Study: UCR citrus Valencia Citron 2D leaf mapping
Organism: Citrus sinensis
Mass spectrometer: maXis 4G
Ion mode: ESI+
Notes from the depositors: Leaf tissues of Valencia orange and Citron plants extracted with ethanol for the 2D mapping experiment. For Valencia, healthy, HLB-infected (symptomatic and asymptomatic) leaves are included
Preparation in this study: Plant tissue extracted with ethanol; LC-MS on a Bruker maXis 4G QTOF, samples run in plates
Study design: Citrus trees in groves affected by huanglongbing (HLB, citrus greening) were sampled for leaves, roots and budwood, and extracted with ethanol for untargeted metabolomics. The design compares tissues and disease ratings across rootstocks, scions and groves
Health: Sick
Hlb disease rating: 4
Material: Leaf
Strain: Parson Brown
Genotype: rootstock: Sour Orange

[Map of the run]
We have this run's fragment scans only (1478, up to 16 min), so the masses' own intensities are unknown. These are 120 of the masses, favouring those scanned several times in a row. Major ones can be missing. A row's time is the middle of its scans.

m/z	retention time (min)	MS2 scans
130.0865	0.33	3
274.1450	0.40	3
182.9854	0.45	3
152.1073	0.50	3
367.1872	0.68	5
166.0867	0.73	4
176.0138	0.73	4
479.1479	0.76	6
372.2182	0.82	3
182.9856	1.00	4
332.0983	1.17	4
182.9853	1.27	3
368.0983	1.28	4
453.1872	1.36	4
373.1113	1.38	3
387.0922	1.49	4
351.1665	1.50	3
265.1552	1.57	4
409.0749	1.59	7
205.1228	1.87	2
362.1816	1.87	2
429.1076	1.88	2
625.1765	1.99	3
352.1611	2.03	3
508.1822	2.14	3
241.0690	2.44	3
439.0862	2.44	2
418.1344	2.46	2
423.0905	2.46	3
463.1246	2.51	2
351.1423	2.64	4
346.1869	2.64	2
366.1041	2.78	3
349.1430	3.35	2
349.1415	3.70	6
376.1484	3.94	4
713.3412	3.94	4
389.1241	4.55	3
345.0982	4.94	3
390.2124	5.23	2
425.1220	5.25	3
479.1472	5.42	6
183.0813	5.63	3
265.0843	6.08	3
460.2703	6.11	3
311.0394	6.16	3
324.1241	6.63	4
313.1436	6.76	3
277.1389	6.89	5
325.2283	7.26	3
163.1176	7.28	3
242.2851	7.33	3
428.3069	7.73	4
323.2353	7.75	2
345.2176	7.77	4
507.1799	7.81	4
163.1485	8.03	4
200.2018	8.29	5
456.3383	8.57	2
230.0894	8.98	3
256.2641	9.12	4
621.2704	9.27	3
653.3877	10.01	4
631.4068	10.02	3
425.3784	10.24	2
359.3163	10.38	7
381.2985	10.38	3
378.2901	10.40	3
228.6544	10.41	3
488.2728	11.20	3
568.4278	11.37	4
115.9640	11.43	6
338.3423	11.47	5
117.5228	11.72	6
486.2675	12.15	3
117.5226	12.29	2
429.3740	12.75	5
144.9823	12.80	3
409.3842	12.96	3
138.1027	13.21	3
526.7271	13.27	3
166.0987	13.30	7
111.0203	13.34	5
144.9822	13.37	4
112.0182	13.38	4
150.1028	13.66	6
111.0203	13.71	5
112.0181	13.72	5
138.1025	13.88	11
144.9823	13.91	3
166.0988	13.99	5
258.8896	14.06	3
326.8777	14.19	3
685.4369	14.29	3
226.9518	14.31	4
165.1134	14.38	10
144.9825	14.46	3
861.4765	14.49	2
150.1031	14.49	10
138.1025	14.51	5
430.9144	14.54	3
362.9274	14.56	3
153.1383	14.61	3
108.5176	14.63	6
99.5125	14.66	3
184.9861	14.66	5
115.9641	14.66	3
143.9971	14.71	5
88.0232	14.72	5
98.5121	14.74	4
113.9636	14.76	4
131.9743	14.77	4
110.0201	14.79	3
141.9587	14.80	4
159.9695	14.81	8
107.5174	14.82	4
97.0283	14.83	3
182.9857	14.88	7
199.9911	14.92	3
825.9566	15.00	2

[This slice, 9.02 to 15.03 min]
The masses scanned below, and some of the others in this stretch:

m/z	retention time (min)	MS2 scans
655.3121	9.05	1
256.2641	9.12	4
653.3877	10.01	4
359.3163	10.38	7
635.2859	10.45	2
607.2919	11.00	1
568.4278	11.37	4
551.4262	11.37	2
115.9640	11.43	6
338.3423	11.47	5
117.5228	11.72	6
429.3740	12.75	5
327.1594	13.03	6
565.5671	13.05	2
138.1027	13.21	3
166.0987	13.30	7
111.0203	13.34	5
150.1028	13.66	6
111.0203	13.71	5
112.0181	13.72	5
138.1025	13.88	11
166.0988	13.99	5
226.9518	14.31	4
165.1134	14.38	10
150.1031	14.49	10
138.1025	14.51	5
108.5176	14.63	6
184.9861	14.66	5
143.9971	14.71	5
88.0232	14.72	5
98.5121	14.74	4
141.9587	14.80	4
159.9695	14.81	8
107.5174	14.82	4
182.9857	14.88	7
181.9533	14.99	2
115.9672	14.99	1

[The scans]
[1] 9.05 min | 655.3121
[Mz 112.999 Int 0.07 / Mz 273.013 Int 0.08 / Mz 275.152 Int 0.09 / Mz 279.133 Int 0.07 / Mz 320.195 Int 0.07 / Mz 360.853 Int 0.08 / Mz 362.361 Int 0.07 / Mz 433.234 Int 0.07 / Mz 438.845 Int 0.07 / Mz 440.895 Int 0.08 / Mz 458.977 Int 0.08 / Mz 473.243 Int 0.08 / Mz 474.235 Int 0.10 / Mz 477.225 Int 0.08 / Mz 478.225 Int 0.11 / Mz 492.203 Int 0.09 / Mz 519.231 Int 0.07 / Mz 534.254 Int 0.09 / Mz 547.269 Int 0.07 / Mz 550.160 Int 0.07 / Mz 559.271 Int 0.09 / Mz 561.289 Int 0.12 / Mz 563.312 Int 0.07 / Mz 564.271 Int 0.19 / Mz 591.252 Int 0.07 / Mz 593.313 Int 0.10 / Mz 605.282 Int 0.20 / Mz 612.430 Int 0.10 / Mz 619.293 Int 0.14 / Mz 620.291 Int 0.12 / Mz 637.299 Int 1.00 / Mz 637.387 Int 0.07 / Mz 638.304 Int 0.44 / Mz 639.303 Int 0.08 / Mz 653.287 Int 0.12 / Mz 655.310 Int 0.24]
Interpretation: Ion formula C37H43N4O7+; adduct and structure open.
Peak formulas, by exact mass:
- 655.310 C37H43N4O7+ precursor
- 637.299 C37H41N4O6+ (H2O lost)
- 619.293 C37H39N4O5+ (2 H2O lost)
- 593.313 C36H41N4O4+ (CH2O3 lost)
- 591.252 C36H35N2O6+
- 320.195 C17H26N3O3+
- 279.133 C14H19N2O4+
- 112.999 C3HN2O3+

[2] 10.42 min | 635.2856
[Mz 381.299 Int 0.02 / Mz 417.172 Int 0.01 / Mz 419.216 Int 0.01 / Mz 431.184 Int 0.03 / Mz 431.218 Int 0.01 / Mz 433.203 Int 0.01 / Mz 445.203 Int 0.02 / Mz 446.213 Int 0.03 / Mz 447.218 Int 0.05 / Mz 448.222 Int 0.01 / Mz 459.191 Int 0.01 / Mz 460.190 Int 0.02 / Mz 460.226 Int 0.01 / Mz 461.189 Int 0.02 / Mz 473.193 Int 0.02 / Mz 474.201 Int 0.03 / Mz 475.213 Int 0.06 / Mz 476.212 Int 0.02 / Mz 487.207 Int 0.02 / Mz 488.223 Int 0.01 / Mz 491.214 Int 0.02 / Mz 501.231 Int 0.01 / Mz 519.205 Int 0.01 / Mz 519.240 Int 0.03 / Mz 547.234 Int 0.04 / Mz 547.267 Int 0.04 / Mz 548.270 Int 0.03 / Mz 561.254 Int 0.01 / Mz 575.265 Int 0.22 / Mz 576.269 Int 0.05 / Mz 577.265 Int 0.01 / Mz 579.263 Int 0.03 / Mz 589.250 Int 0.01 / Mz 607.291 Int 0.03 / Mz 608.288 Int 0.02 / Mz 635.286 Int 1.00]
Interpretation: C37H39N4O6+; most likely C37H38N4O6 as [M+H]+. No structure assigned. Likely class: Tetrapyrroles and derivatives.
Peak formulas, by exact mass:
- 635.286 C37H39N4O6+ precursor
- 607.291 C36H39N4O5+ (CO lost)
- 579.263 C34H35N4O5+ (C3H4O lost)
- 577.265 C36H37N2O5+ (CH2N2O lost)
- 575.265 C35H35N4O4+ (C2H4O2 lost)
- 561.254 C34H33N4O4+ (C3H6O2 lost)
- 547.234 C33H31N4O4+ (C4H8O2 lost)
- 519.240 C32H31N4O3+ (C5H8O3 lost)
- 488.223 C33H30NO3+ (C4H9N3O3 lost)
- 487.207 C30H31O6+ (C7H8N4 lost)
- 476.212 C34H26N3+
- 474.201 C27H28N3O5+ (C10H11NO lost)
- 446.213 C31H28NO2+ (C6H11N3O4 lost)
- 419.216 C22H31N2O6+

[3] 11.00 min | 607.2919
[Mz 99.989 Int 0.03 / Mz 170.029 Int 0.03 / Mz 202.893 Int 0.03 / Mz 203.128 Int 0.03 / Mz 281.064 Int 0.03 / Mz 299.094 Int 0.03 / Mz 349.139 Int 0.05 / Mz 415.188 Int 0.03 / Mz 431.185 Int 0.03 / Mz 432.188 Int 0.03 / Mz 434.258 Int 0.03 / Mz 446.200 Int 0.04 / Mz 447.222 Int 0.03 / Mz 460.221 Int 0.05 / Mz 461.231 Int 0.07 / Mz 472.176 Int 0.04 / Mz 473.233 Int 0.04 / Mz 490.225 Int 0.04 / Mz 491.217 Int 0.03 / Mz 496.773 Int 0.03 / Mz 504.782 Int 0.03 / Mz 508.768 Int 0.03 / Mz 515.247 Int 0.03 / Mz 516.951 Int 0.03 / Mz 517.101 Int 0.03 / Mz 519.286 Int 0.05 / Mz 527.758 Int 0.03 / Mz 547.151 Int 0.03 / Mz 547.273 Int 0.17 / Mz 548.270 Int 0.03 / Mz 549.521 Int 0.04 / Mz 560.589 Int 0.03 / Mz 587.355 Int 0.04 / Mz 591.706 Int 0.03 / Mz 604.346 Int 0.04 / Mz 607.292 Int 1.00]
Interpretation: Losses from the precursor: C2H4O2 to 547.273, C6H10O4 to 461.231.

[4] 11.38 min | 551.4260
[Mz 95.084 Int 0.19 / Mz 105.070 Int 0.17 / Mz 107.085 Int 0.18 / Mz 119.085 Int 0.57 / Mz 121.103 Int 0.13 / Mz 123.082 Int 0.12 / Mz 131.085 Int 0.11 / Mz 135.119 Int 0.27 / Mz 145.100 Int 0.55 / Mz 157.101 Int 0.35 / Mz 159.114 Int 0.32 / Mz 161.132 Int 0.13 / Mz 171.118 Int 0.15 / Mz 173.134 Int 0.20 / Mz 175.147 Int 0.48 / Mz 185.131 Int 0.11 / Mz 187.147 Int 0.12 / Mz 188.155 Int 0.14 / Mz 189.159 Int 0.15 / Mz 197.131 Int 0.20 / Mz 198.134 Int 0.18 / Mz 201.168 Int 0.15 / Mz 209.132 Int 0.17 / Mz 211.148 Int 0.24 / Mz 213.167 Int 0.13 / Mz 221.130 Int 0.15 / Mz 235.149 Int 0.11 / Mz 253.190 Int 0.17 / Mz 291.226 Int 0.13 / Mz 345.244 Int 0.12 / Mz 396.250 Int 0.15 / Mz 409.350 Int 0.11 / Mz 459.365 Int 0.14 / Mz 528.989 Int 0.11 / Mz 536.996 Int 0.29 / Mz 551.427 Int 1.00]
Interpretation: Ion formula C40H55O+; adduct and structure open.
Peak formulas, by exact mass:
- 551.427 C40H55O+ precursor
- 459.365 C33H47O+ (C7H8 lost)
- 235.149 C18H19+
- 221.130 C17H17+
- 211.148 C16H19+
- 209.132 C16H17+
- 197.131 C15H17+
- 187.147 C14H19+
- 185.131 C14H17+
- 175.147 C13H19+
- 171.118 C13H15+
- 161.132 C12H17+
- 157.101 C12H13+
- 145.100 C11H13+
- 131.085 C10H11+
- 123.082 C8H11O+
- 119.085 C9H11+
- 107.085 C8H11+
- 105.070 C8H9+

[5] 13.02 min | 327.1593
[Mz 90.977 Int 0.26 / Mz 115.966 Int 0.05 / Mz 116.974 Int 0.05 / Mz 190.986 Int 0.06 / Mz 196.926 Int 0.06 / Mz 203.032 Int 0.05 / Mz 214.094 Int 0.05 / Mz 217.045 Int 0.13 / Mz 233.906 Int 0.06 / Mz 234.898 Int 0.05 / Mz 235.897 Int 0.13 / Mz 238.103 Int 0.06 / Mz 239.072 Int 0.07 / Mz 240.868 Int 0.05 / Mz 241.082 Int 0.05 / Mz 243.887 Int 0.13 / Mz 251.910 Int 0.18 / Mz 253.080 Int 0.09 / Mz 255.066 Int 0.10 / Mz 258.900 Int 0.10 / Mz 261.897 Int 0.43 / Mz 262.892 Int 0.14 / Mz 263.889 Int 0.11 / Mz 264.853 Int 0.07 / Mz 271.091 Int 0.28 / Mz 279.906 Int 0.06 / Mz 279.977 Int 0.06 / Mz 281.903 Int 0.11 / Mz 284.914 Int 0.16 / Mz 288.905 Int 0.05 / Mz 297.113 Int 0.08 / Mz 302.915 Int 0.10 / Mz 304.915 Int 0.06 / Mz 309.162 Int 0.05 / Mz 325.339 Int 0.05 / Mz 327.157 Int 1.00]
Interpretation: Ion formula probably C20H23O4+. This scan alone may not settle the call. Some main peaks are unassigned, so the spectrum may be mixed.

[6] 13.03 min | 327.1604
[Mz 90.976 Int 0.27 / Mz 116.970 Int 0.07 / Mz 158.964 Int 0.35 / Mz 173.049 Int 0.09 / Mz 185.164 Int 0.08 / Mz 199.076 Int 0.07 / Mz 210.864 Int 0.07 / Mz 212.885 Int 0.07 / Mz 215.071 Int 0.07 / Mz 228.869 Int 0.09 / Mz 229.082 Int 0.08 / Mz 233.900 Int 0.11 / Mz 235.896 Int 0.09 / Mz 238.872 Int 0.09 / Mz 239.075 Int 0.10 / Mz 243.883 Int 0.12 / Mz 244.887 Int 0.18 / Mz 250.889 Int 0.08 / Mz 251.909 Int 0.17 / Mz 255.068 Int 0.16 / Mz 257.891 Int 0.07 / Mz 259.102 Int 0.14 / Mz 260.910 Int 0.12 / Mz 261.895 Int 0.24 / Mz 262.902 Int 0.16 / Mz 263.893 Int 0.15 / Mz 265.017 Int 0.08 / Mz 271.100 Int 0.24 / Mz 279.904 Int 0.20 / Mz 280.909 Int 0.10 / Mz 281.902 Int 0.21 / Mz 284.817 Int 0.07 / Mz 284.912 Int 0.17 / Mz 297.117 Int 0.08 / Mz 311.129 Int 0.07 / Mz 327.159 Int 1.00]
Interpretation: Ion formula probably C20H23O4+. This scan alone may not settle the call. Some main peaks are unassigned, so the spectrum may be mixed.

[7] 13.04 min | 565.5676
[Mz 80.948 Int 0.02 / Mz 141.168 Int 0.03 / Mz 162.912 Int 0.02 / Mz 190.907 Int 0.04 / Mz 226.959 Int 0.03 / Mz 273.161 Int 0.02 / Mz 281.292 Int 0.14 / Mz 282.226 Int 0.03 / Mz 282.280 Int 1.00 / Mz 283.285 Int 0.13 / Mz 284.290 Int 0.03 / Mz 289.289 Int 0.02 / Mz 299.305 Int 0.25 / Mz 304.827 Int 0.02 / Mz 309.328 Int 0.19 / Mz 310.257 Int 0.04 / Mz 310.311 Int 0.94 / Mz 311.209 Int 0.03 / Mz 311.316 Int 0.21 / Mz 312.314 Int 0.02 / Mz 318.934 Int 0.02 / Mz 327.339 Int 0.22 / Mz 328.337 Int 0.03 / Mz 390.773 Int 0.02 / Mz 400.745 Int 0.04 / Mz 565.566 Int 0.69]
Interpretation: Likely N-[2-(hexadecanoylamino)ethyl]octadecanamide, CCCCCCCCCCCCCCCCCC(=O)NCCNC(=O)CCCCCCCCCCCCCCC or a close isomer (C36H72N2O2, [M+H]+).
Peak formulas, by exact mass:
- 565.566 C36H73N2O2+ precursor
- 327.339 C20H43N2O+
- 310.311 C20H40NO+
- 309.328 C20H41N2+
- 299.305 C18H39N2O+
- 282.280 C18H36NO+
- 281.292 C18H37N2+

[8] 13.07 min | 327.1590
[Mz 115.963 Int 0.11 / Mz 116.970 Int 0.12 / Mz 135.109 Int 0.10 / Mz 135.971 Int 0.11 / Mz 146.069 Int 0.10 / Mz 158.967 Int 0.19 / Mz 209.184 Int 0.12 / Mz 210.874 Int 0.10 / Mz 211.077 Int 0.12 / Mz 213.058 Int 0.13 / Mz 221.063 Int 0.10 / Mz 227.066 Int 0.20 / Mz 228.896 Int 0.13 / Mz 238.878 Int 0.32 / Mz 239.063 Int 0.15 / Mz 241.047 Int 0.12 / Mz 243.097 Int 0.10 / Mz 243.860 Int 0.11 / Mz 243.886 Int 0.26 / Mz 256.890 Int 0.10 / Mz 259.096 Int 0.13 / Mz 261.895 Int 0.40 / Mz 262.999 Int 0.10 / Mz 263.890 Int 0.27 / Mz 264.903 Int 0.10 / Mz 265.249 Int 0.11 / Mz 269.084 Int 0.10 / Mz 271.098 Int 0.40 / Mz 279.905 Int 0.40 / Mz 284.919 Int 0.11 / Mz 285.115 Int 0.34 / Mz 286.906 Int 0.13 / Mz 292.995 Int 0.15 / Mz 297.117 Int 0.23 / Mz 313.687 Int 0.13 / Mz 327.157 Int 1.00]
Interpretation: Ion formula probably C20H23O4+. Some main peaks are unassigned, so the spectrum may be mixed.

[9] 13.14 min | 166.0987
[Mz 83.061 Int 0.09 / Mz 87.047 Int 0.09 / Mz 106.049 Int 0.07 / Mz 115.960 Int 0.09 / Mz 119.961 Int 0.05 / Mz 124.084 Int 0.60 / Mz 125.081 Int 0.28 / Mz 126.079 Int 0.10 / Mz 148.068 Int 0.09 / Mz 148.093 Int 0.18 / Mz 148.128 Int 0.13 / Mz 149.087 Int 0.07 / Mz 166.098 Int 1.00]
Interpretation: Ion formula probably C8H12N3O+. This scan alone may not settle the call.

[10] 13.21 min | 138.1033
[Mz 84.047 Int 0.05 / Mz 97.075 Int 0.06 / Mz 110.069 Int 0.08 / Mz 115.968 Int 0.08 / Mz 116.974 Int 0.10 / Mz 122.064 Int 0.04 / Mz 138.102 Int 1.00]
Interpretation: Ion formula C7H12N3+; adduct and structure open. This scan alone may not settle the call.

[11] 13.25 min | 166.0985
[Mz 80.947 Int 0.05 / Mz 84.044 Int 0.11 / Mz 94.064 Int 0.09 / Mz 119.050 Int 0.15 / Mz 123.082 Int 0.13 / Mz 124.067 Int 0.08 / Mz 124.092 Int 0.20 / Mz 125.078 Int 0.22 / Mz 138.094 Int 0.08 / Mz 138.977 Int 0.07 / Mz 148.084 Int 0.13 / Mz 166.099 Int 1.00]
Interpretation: Ion formula C8H12N3O+; adduct and structure open. This scan alone may not settle the call.

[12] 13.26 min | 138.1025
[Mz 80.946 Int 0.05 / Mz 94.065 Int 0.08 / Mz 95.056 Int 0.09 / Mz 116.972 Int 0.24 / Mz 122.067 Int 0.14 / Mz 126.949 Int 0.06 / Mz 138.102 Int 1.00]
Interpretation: Ion formula probably C7H12N3+.

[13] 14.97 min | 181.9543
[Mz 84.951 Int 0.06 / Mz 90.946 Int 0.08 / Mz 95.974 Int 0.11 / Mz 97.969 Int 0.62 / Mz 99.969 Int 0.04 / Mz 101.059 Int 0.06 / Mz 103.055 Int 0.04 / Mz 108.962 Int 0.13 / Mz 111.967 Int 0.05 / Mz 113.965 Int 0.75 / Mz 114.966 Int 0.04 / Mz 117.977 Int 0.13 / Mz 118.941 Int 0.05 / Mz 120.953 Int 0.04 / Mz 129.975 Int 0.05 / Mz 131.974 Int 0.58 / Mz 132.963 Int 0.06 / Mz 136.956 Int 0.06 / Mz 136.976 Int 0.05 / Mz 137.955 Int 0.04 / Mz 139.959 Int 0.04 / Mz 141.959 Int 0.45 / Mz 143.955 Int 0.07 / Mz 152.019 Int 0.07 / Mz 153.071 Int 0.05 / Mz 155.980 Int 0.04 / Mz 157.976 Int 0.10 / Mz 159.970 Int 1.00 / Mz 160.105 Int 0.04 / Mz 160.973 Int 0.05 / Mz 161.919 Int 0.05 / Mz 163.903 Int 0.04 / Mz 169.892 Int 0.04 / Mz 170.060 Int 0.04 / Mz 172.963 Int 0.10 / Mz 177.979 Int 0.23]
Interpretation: Reads as inorganic or metal-containing ion.

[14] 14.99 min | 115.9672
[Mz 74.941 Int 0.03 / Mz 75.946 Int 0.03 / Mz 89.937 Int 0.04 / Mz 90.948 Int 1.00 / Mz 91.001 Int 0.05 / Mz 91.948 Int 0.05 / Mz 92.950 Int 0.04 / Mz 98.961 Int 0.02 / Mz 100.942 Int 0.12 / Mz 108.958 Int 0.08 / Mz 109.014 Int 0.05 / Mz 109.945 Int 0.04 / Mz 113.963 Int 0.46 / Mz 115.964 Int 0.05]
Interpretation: Reads as inorganic or metal-containing ion.

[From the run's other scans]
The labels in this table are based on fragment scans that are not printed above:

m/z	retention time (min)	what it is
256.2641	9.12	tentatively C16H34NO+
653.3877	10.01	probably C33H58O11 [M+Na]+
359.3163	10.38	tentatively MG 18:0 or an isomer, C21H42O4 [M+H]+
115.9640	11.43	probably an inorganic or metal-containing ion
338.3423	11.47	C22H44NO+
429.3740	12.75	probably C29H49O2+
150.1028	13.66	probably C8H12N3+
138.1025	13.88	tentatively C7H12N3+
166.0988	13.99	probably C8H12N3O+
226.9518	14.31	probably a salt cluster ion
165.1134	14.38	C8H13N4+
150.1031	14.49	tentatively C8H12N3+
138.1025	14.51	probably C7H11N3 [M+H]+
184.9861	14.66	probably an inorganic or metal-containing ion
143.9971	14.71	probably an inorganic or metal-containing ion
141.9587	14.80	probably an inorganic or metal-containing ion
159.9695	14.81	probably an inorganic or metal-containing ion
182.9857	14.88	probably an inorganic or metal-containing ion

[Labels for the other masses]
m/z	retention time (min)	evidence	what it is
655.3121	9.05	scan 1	C37H43N4O7+
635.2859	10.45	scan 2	probably C37H38N4O6 [M+H]+
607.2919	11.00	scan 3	unlabelled
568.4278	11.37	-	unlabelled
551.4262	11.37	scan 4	C40H55O+
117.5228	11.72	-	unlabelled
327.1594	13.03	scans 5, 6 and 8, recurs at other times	tentatively C20H23O4+ (the spectrum may be mixed) (perhaps background, or a peak's tail)
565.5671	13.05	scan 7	likely N-[2-(hexadecanoylamino)ethyl]octadecanamide or an isomer, C36H72N2O2 [M+H]+, usually a lab contaminant
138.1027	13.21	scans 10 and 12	probably C7H12N3+
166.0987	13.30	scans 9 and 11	tentatively C8H12N3O+
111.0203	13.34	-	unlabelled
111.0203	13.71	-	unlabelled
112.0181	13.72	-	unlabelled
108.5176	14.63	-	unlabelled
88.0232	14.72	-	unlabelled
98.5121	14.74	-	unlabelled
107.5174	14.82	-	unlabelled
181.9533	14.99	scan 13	probably an inorganic or metal-containing ion
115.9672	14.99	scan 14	probably an inorganic or metal-containing ion